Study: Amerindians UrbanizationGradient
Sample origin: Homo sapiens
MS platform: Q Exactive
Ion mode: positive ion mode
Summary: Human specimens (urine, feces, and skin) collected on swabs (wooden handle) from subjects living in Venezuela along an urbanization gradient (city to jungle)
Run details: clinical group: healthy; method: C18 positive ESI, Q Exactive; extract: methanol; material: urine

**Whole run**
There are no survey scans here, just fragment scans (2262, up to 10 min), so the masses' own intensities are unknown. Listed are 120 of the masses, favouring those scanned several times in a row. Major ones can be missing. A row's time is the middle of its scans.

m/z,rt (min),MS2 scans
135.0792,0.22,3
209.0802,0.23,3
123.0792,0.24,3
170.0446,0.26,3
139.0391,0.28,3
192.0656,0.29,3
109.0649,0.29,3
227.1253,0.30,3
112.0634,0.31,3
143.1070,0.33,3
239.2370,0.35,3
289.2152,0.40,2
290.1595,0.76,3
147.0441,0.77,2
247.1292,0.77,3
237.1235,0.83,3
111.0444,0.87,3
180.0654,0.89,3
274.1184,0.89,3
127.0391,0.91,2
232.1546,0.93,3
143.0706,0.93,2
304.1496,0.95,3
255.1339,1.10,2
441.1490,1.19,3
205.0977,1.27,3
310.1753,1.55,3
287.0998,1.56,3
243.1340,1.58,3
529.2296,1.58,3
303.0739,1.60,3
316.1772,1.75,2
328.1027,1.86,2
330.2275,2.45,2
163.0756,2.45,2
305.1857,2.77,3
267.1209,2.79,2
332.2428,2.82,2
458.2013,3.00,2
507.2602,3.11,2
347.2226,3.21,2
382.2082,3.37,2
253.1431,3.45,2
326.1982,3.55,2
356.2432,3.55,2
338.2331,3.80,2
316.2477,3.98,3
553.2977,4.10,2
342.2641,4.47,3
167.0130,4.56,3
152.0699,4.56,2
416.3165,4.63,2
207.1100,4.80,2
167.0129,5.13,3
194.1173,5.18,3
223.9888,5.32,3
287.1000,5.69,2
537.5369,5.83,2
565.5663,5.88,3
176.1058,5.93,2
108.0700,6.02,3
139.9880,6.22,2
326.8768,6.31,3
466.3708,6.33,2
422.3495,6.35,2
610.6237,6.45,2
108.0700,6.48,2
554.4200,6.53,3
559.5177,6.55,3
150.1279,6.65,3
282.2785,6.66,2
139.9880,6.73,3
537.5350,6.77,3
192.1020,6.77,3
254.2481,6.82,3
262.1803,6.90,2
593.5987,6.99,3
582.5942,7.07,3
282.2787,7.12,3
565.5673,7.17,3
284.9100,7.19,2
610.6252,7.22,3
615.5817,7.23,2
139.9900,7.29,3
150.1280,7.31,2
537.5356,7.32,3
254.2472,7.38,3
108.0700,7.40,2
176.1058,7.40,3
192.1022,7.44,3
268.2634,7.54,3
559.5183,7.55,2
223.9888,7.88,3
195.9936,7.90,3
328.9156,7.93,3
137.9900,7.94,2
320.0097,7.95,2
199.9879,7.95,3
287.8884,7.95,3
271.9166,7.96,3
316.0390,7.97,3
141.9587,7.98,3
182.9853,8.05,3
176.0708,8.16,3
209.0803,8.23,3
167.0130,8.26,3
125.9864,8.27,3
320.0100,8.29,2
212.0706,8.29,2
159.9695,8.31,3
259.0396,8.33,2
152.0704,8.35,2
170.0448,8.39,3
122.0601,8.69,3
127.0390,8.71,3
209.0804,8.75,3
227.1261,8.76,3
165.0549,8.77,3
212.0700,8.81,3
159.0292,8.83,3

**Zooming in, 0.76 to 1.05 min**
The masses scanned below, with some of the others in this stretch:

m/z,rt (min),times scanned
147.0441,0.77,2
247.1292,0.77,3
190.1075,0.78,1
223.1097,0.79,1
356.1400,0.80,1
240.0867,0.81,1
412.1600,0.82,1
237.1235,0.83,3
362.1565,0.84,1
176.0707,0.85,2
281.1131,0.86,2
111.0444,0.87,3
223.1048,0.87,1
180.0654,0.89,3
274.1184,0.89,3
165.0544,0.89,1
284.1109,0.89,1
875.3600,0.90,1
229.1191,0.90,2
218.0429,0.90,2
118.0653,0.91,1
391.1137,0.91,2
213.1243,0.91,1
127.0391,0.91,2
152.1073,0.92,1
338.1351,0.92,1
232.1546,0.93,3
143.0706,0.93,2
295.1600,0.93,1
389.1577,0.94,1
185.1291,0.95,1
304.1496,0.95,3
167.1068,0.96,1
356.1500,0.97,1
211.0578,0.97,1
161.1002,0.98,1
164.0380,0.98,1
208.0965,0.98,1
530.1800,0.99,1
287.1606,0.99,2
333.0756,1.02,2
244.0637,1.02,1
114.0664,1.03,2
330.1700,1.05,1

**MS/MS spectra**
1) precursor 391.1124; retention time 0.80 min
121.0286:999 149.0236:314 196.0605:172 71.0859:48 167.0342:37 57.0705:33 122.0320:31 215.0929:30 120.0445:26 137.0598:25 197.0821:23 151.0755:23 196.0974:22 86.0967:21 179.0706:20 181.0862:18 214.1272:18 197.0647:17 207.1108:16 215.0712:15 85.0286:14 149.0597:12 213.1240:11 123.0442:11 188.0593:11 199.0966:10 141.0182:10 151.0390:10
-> Tentative composition C18H19N2O8+. This scan alone may not settle the call. Estimated probability 0.88.
Peaks:
- 71.0859 C5H11+
- 121.0286 C7H5O2+
- 149.0236 C8H5O3+
- 196.0605 C9H10NO4+

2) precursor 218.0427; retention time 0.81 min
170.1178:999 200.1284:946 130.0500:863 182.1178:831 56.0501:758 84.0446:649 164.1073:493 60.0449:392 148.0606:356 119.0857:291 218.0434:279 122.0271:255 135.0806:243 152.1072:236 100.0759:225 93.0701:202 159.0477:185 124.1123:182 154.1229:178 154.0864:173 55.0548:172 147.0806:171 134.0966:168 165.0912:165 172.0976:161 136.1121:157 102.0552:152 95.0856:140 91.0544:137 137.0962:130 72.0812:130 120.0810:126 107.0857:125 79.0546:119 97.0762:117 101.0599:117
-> Tentative composition C9H9NNaO4+. Another ion of the same compound would help confirm this. Some main peaks are unassigned, so the spectrum may be mixed.

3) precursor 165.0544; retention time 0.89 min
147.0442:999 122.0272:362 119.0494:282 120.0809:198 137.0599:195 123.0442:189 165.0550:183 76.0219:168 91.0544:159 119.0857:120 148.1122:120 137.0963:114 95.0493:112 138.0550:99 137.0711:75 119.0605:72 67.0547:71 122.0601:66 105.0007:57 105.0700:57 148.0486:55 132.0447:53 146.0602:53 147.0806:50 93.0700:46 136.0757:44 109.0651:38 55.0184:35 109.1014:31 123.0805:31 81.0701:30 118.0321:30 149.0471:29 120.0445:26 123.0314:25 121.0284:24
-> Losses from the precursor: H2O to 147.0442, CO to 137.0599, C2H2O to 123.0442, CH2O2 to 119.0494. By mass alone: 123.0442 C7H7O2+, 119.0605 C7H7N2+, 105.0700 C8H9+, 95.0493 C6H7O+, 91.0544 C7H7+, 67.0547 C5H7+. Commonly read as 91.0544 (benzyl or tropylium), though other structures fit.

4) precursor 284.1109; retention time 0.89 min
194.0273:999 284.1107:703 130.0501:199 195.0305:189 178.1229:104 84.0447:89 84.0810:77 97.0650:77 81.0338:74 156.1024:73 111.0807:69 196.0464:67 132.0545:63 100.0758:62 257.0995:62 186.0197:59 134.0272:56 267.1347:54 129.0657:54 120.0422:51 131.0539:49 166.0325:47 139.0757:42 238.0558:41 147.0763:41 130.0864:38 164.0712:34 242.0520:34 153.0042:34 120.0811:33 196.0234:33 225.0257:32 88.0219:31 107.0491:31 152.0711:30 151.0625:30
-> By mass alone: 156.1024 C8H14NO2+, 130.0501 C5H8NO3+, 129.0657 C5H9N2O2+, 111.0807 C7H11O+, 100.0758 C5H10NO+, 97.0650 C6H9O+, 84.0810 C5H10N+, 84.0447 C4H6NO+, 81.0338 C5H5O+.

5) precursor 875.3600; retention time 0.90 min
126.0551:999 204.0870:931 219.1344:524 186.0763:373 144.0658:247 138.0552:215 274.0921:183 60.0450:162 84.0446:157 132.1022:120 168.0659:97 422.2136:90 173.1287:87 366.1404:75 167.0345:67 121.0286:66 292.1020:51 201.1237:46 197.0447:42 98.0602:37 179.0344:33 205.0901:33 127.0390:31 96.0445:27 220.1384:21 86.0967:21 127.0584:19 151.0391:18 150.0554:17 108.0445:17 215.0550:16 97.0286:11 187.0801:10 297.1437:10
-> Tentative composition C34H59N4O22+. Estimated probability 0.68.
Peaks:
- 60.0450 C2H6NO+
- 84.0446 C4H6NO+
- 121.0286 C7H5O2+
- 126.0551 C6H8NO2+
- 132.1022 C6H14NO2+
- 138.0552 C7H8NO2+
- 144.0658 C6H10NO3+
- 167.0345 C8H7O4+
- 168.0659 C8H10NO3+
- 173.1287 C8H17N2O2+
- 186.0763 C8H12NO4+
- 197.0447 C9H9O5+
- 201.1237 C9H17N2O3+
- 204.0870 C8H14NO5+
- 219.1344 C9H19N2O4+
- 274.0921 C11H16NO7+
- 366.1404 C14H24NO10+

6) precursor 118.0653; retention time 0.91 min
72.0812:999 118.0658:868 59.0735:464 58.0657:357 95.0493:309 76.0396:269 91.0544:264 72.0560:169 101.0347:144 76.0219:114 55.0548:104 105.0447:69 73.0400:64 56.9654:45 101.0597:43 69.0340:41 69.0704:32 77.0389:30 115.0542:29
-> Tentative composition C8H8N+.

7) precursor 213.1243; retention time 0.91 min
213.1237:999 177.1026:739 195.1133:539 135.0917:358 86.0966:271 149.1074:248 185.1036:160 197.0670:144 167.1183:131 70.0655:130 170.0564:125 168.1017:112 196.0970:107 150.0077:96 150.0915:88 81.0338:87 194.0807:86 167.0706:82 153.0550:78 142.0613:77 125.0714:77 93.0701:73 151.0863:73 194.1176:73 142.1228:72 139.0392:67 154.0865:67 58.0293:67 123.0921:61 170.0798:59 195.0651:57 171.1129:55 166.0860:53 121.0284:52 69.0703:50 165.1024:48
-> Ion C10H17N2O3+, likely [M+H]+ of C10H16N2O3; structure open. Estimated probability 0.81.
Peaks:
- 58.0293 C2H4NO+
- 69.0703 C5H9+
- 70.0655 C4H8N+
- 81.0338 C5H5O+
- 86.0966 C5H12N+
- 93.0701 C7H9+
- 121.0284 C7H5O2+
- 123.0921 C7H11N2+ (loss of C3H6O3)
- 125.0714 C6H9N2O+ (loss of C4H8O2)
- 135.0917 C8H11N2+ (loss of C2H6O3)
- 139.0392 C7H7O3+ (loss of C3H10N2)
- 142.1228 C8H16NO+ (loss of C2HNO2)
- 149.1074 C9H13N2+ (loss of CH2O2 + H2O)
- 150.0915 C9H12NO+ (loss of CH5NO2)
- 151.0863 C8H11N2O+ (loss of C2H6O2)
- 153.0550 C8H9O3+ (loss of C2H8N2)
- 154.0865 C8H12NO2+ (loss of C2H5NO)
- 165.1024 C9H13N2O+ (loss of CH4O2)
- 166.0860 C9H12NO2+ (loss of CH5NO)
- 167.0706 C9H11O3+ (loss of CH6N2)
- 167.1183 C9H15N2O+ (loss of CH2O2)
- 168.1017 C9H14NO2+ (loss of CH3NO)
- 171.1129 C8H15N2O2+ (loss of C2H2O)
- 177.1026 C10H13N2O+ (loss of 2 H2O)
- 195.1133 C10H15N2O2+ (loss of H2O)
- 196.0970 C10H14NO3+ (loss of NH3)
- 213.1237 C10H17N2O3+ precursor

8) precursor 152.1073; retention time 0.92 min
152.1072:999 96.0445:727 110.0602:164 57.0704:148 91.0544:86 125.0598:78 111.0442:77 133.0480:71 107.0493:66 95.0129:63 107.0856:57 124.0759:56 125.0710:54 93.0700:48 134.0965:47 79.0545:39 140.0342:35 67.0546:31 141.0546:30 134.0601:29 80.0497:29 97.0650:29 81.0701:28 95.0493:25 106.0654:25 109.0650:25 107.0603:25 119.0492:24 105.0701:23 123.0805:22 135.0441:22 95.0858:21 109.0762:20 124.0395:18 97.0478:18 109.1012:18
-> Ion C9H14NO+, likely [M+H]+ of C9H13NO; structure open. Estimated probability 0.81.
Peaks:
- 57.0704 C4H9+ (loss of C5H5NO)
- 67.0546 C5H7+ (loss of C4H7NO)
- 79.0545 C6H7+ (loss of C3H7NO)
- 80.0497 C5H6N+ (loss of C4H8O)
- 91.0544 C7H7+ (loss of C2H7NO)
- 93.0700 C7H9+ (loss of C2H5NO)
- 96.0445 C5H6NO+ (loss of C4H8)
- 107.0493 C7H7O+ (loss of C2H7N)
- 107.0856 C8H11+ (loss of CH3NO)
- 110.0602 C6H8NO+ (loss of C3H6)
- 124.0759 C7H10NO+ (loss of C2H4)
- 134.0965 C9H12N+ (loss of H2O)
- 152.1072 C9H14NO+ precursor

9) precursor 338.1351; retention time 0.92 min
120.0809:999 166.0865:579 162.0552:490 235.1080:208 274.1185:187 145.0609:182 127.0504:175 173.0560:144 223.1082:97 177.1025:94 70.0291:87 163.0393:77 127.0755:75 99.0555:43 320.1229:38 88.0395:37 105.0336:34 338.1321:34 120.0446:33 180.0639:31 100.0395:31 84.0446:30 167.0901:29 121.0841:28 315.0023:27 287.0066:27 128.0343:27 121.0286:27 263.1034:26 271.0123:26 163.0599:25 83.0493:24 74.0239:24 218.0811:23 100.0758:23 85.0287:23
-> Ion formula C15H20N3O6+; adduct and structure open. Estimated probability 1.00.
Peaks:
- 70.0291 C3H4NO+
- 99.0555 C4H7N2O+
- 120.0809 C8H10N+
- 127.0504 C5H7N2O2+
- 127.0755 C7H11O2+
- 145.0609 C5H9N2O3+
- 162.0552 C9H8NO2+
- 163.0393 C9H7O3+
- 166.0865 C9H12NO2+
- 173.0560 C6H9N2O4+
- 177.1025 C10H13N2O+
- 223.1082 C11H15N2O3+
- 235.1080 C12H15N2O3+
- 274.1185 C14H16N3O3+ (loss of CH2O2 + H2O)
- 338.1321 C15H20N3O6+ precursor

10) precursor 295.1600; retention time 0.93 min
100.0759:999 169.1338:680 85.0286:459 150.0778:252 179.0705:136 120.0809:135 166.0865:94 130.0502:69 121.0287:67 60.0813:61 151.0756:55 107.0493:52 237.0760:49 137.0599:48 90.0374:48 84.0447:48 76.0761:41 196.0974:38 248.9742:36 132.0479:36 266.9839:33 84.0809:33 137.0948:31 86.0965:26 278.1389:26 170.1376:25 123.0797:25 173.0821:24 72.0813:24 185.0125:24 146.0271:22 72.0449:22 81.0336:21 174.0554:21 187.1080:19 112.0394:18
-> By mass alone: 169.1338 C9H17N2O+, 130.0502 C5H8NO3+, 120.0809 C8H10N+, 100.0759 C5H10NO+, 85.0286 C4H5O2+, 60.0813 C3H10N+. Commonly read as 85.0286 (the acylcarnitine marker), though other structures fit.

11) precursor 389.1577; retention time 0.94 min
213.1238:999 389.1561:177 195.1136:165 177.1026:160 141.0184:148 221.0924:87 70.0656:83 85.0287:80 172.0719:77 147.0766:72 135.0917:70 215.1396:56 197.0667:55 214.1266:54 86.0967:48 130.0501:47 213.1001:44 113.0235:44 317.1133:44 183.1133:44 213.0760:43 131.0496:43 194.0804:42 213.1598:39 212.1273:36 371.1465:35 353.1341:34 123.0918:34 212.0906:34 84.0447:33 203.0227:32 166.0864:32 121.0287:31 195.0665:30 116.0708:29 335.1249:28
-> Ranked ion formulas (unconfirmed): C17H21N6O5+ 0.46; C16H25N2O9+ 0.13. By mass alone: 172.0719 C6H10N3O3+, 147.0766 C5H11N2O3+, 135.0917 C8H11N2+, 85.0287 C4H5O2+, 70.0656 C4H8N+.

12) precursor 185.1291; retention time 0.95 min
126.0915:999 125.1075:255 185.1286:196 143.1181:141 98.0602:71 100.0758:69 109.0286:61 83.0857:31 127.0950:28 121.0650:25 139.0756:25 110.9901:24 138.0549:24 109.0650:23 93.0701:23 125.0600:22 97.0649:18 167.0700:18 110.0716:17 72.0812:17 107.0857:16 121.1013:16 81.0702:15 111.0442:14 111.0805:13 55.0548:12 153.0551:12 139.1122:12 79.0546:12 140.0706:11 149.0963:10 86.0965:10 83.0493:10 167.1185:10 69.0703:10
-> [M+H]+ of C9H16N2O2; best candidate, uncertain: N-[3-(2-oxopyrrolidin-1-yl)propyl]acetamide, CC(=O)NCCCN1CCCC1=O. Estimated probability 0.52.
Ranked candidates for C9H16N2O2 [M+H]+:
- N-[3-(2-oxopyrrolidin-1-yl)propyl]acetamide, CC(=O)NCCCN1CCCC1=O (52%)
- something else (48%)
Peaks:
- 98.0602 C5H8NO+ (loss of C4H9NO)
- 100.0758 C5H10NO+ (loss of C4H7NO)
- 125.1075 C7H13N2+ (loss of C2H4O2)
- 126.0915 C7H12NO+ (loss of C2H5NO)
- 143.1181 C7H15N2O+ (loss of C2H2O)
- 185.1286 C9H17N2O2+ precursor

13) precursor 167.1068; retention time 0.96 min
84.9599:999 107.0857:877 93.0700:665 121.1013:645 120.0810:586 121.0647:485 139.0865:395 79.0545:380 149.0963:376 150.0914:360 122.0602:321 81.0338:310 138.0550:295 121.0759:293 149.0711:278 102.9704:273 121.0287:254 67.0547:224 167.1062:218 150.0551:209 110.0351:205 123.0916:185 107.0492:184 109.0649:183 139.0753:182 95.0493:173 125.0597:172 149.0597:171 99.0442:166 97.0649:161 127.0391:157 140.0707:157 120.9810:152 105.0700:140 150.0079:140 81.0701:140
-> Losses from the precursor: H2O to 149.0963, CH2O2 to 121.1013, C2H6O to 121.0647, C2H4O2 to 107.0857. By mass alone: 149.0963 C10H13O+, 123.0916 C7H11N2+, 122.0602 C7H8NO+, 121.1013 C9H13+, 121.0759 C7H9N2+, 120.0810 C8H10N+, 110.0351 C4H4N3O+, 109.0649 C7H9O+, 107.0857 C8H11+, 107.0492 C7H7O+, 105.0700 C8H9+, 99.0442 C5H7O2+, 97.0649 C6H9O+, 95.0493 C6H7O+, 93.0700 C7H9+, 81.0701 C6H9+, 81.0338 C5H5O+, 79.0545 C6H7+, 67.0547 C5H7+. Commonly read as 120.0810 (phenylalanine immonium), though other structures fit.

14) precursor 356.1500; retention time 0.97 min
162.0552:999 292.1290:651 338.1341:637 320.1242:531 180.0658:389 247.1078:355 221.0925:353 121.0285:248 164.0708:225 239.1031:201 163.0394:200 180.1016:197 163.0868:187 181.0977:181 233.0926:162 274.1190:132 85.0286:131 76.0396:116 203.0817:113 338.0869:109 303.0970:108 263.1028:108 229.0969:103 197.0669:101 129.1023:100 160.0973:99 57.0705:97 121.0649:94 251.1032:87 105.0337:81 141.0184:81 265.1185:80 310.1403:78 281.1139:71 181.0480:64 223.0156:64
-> By mass alone: 160.0973 C7H14NO3+, 129.1023 C6H13N2O+, 121.0649 C8H9O+, 85.0286 C4H5O2+, 76.0396 C2H6NO2+, 57.0705 C4H9+.

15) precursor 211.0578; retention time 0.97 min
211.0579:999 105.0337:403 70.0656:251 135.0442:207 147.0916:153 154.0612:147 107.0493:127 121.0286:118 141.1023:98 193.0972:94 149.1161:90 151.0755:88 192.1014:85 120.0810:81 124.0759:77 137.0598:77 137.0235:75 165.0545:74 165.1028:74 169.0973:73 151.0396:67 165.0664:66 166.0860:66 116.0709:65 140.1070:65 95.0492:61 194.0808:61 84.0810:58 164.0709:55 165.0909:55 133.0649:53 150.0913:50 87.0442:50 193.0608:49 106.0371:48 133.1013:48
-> By mass alone: 154.0612 C6H8N3O2+, 95.0492 C6H7O+, 87.0442 C4H7O2+.

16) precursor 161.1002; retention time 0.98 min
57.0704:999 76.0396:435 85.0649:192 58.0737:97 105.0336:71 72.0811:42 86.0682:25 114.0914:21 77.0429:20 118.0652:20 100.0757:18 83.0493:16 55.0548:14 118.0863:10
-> Ion C7H14NO3+, likely [M+H]+ of C7H13NO3; structure open. Estimated probability 0.92. Likely class: Carboxylic acids and derivatives. What was isolated is the M+1 isotope of that ion.

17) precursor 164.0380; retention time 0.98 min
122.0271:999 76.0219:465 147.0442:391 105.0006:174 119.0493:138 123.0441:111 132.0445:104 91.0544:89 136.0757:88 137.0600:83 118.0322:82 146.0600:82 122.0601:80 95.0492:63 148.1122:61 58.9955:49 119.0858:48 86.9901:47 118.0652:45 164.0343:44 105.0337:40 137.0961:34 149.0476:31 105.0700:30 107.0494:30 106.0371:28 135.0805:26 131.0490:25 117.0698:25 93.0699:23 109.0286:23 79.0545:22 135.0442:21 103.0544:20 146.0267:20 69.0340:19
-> Tentatively N-acetyl-l-cysteine, CC(=O)NC(CS)C(=O)O or a related isomer (C5H9NO3S, [M+H]+). Estimated probability 0.69. Likely class: Carboxylic acids and derivatives.
Ranked candidates for C5H9NO3S [M+H]+:
- N-acetyl-l-cysteine, CC(=O)NC(CS)C(=O)O (41%)
- something else (59%)
Peaks:
- 58.9955 C2H3S+
- 76.0219 C2H6NS+ (loss of C3H4O3)
- 86.9901 C3H3OS+ (loss of C2H7NO2)
- 105.0006 C3H5O2S+ (loss of C2H5NO)
- 118.0322 C4H8NOS+ (loss of CH2O2)
- 122.0271 C3H8NO2S+ (loss of C2H2O)

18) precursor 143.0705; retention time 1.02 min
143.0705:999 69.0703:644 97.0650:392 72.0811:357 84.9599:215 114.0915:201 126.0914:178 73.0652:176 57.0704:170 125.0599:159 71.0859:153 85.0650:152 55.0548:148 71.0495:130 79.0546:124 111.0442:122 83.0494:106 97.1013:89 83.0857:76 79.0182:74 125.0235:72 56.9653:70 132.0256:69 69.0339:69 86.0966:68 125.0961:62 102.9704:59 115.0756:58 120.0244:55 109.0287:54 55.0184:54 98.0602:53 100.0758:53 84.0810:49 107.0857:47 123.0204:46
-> Losses from the precursor: H2O to 125.0599, CH2O2 to 97.0650, C2H2O3 to 69.0703, C3H2O3 to 57.0704. By mass alone: 125.0599 C7H9O2+, 115.0756 C6H11O2+, 111.0442 C6H7O2+, 98.0602 C5H8NO+, 97.0650 C6H9O+, 85.0650 C5H9O+, 83.0857 C6H11+, 83.0494 C5H7O+, 79.0546 C6H7+, 73.0652 C4H9O+, 71.0859 C5H11+, 71.0495 C4H7O+, 69.0703 C5H9+, 69.0339 C4H5O+, 57.0704 C4H9+, 55.0548 C4H7+, 55.0184 C3H3O+.

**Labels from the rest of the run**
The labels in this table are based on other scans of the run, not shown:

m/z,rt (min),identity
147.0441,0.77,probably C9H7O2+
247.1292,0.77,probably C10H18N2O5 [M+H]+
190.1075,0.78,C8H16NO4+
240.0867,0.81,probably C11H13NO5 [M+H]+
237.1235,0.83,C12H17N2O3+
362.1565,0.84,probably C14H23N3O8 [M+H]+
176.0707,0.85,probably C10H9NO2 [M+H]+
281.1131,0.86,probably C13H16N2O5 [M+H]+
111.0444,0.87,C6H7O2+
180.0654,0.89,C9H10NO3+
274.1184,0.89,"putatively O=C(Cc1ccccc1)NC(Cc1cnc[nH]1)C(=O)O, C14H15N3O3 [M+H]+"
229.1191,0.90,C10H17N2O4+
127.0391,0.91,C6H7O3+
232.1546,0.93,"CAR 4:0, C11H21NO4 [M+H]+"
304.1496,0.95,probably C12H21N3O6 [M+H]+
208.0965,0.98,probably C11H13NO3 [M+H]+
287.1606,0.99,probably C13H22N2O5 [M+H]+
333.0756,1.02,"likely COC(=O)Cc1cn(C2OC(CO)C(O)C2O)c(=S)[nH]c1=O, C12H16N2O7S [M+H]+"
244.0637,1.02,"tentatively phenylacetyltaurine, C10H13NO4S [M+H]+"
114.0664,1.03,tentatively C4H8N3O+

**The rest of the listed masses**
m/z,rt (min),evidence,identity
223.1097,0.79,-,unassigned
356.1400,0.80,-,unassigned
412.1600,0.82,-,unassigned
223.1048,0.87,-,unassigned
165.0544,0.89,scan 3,unassigned
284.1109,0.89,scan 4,unassigned
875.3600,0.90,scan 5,tentatively C34H59N4O22+
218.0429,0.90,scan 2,tentatively C9H9NNaO4+ (the spectrum may be mixed)
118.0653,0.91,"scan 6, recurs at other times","tentatively C8H8N+ (perhaps background, or a peak's tail)"
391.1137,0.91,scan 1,tentatively C18H19N2O8+
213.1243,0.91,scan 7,probably C10H16N2O3 [M+H]+
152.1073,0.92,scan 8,probably C9H13NO [M+H]+
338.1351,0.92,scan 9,C15H20N3O6+
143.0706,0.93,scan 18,unassigned
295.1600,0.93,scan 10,unassigned
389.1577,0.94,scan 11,unassigned
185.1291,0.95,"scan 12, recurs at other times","tentatively N-[3-(2-oxopyrrolidin-1-yl)propyl]acetamide, C9H16N2O2 [M+H]+ (perhaps background, or a peak's tail)"
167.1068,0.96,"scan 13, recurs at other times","unassigned (perhaps background, or a peak's tail)"
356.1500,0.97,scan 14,unassigned
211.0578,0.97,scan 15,unassigned
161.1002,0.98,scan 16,perhaps an isotope peak of C7H14NO3+
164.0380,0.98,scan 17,"tentatively N-acetyl-l-cysteine or an isomer, C5H9NO3S [M+H]+"
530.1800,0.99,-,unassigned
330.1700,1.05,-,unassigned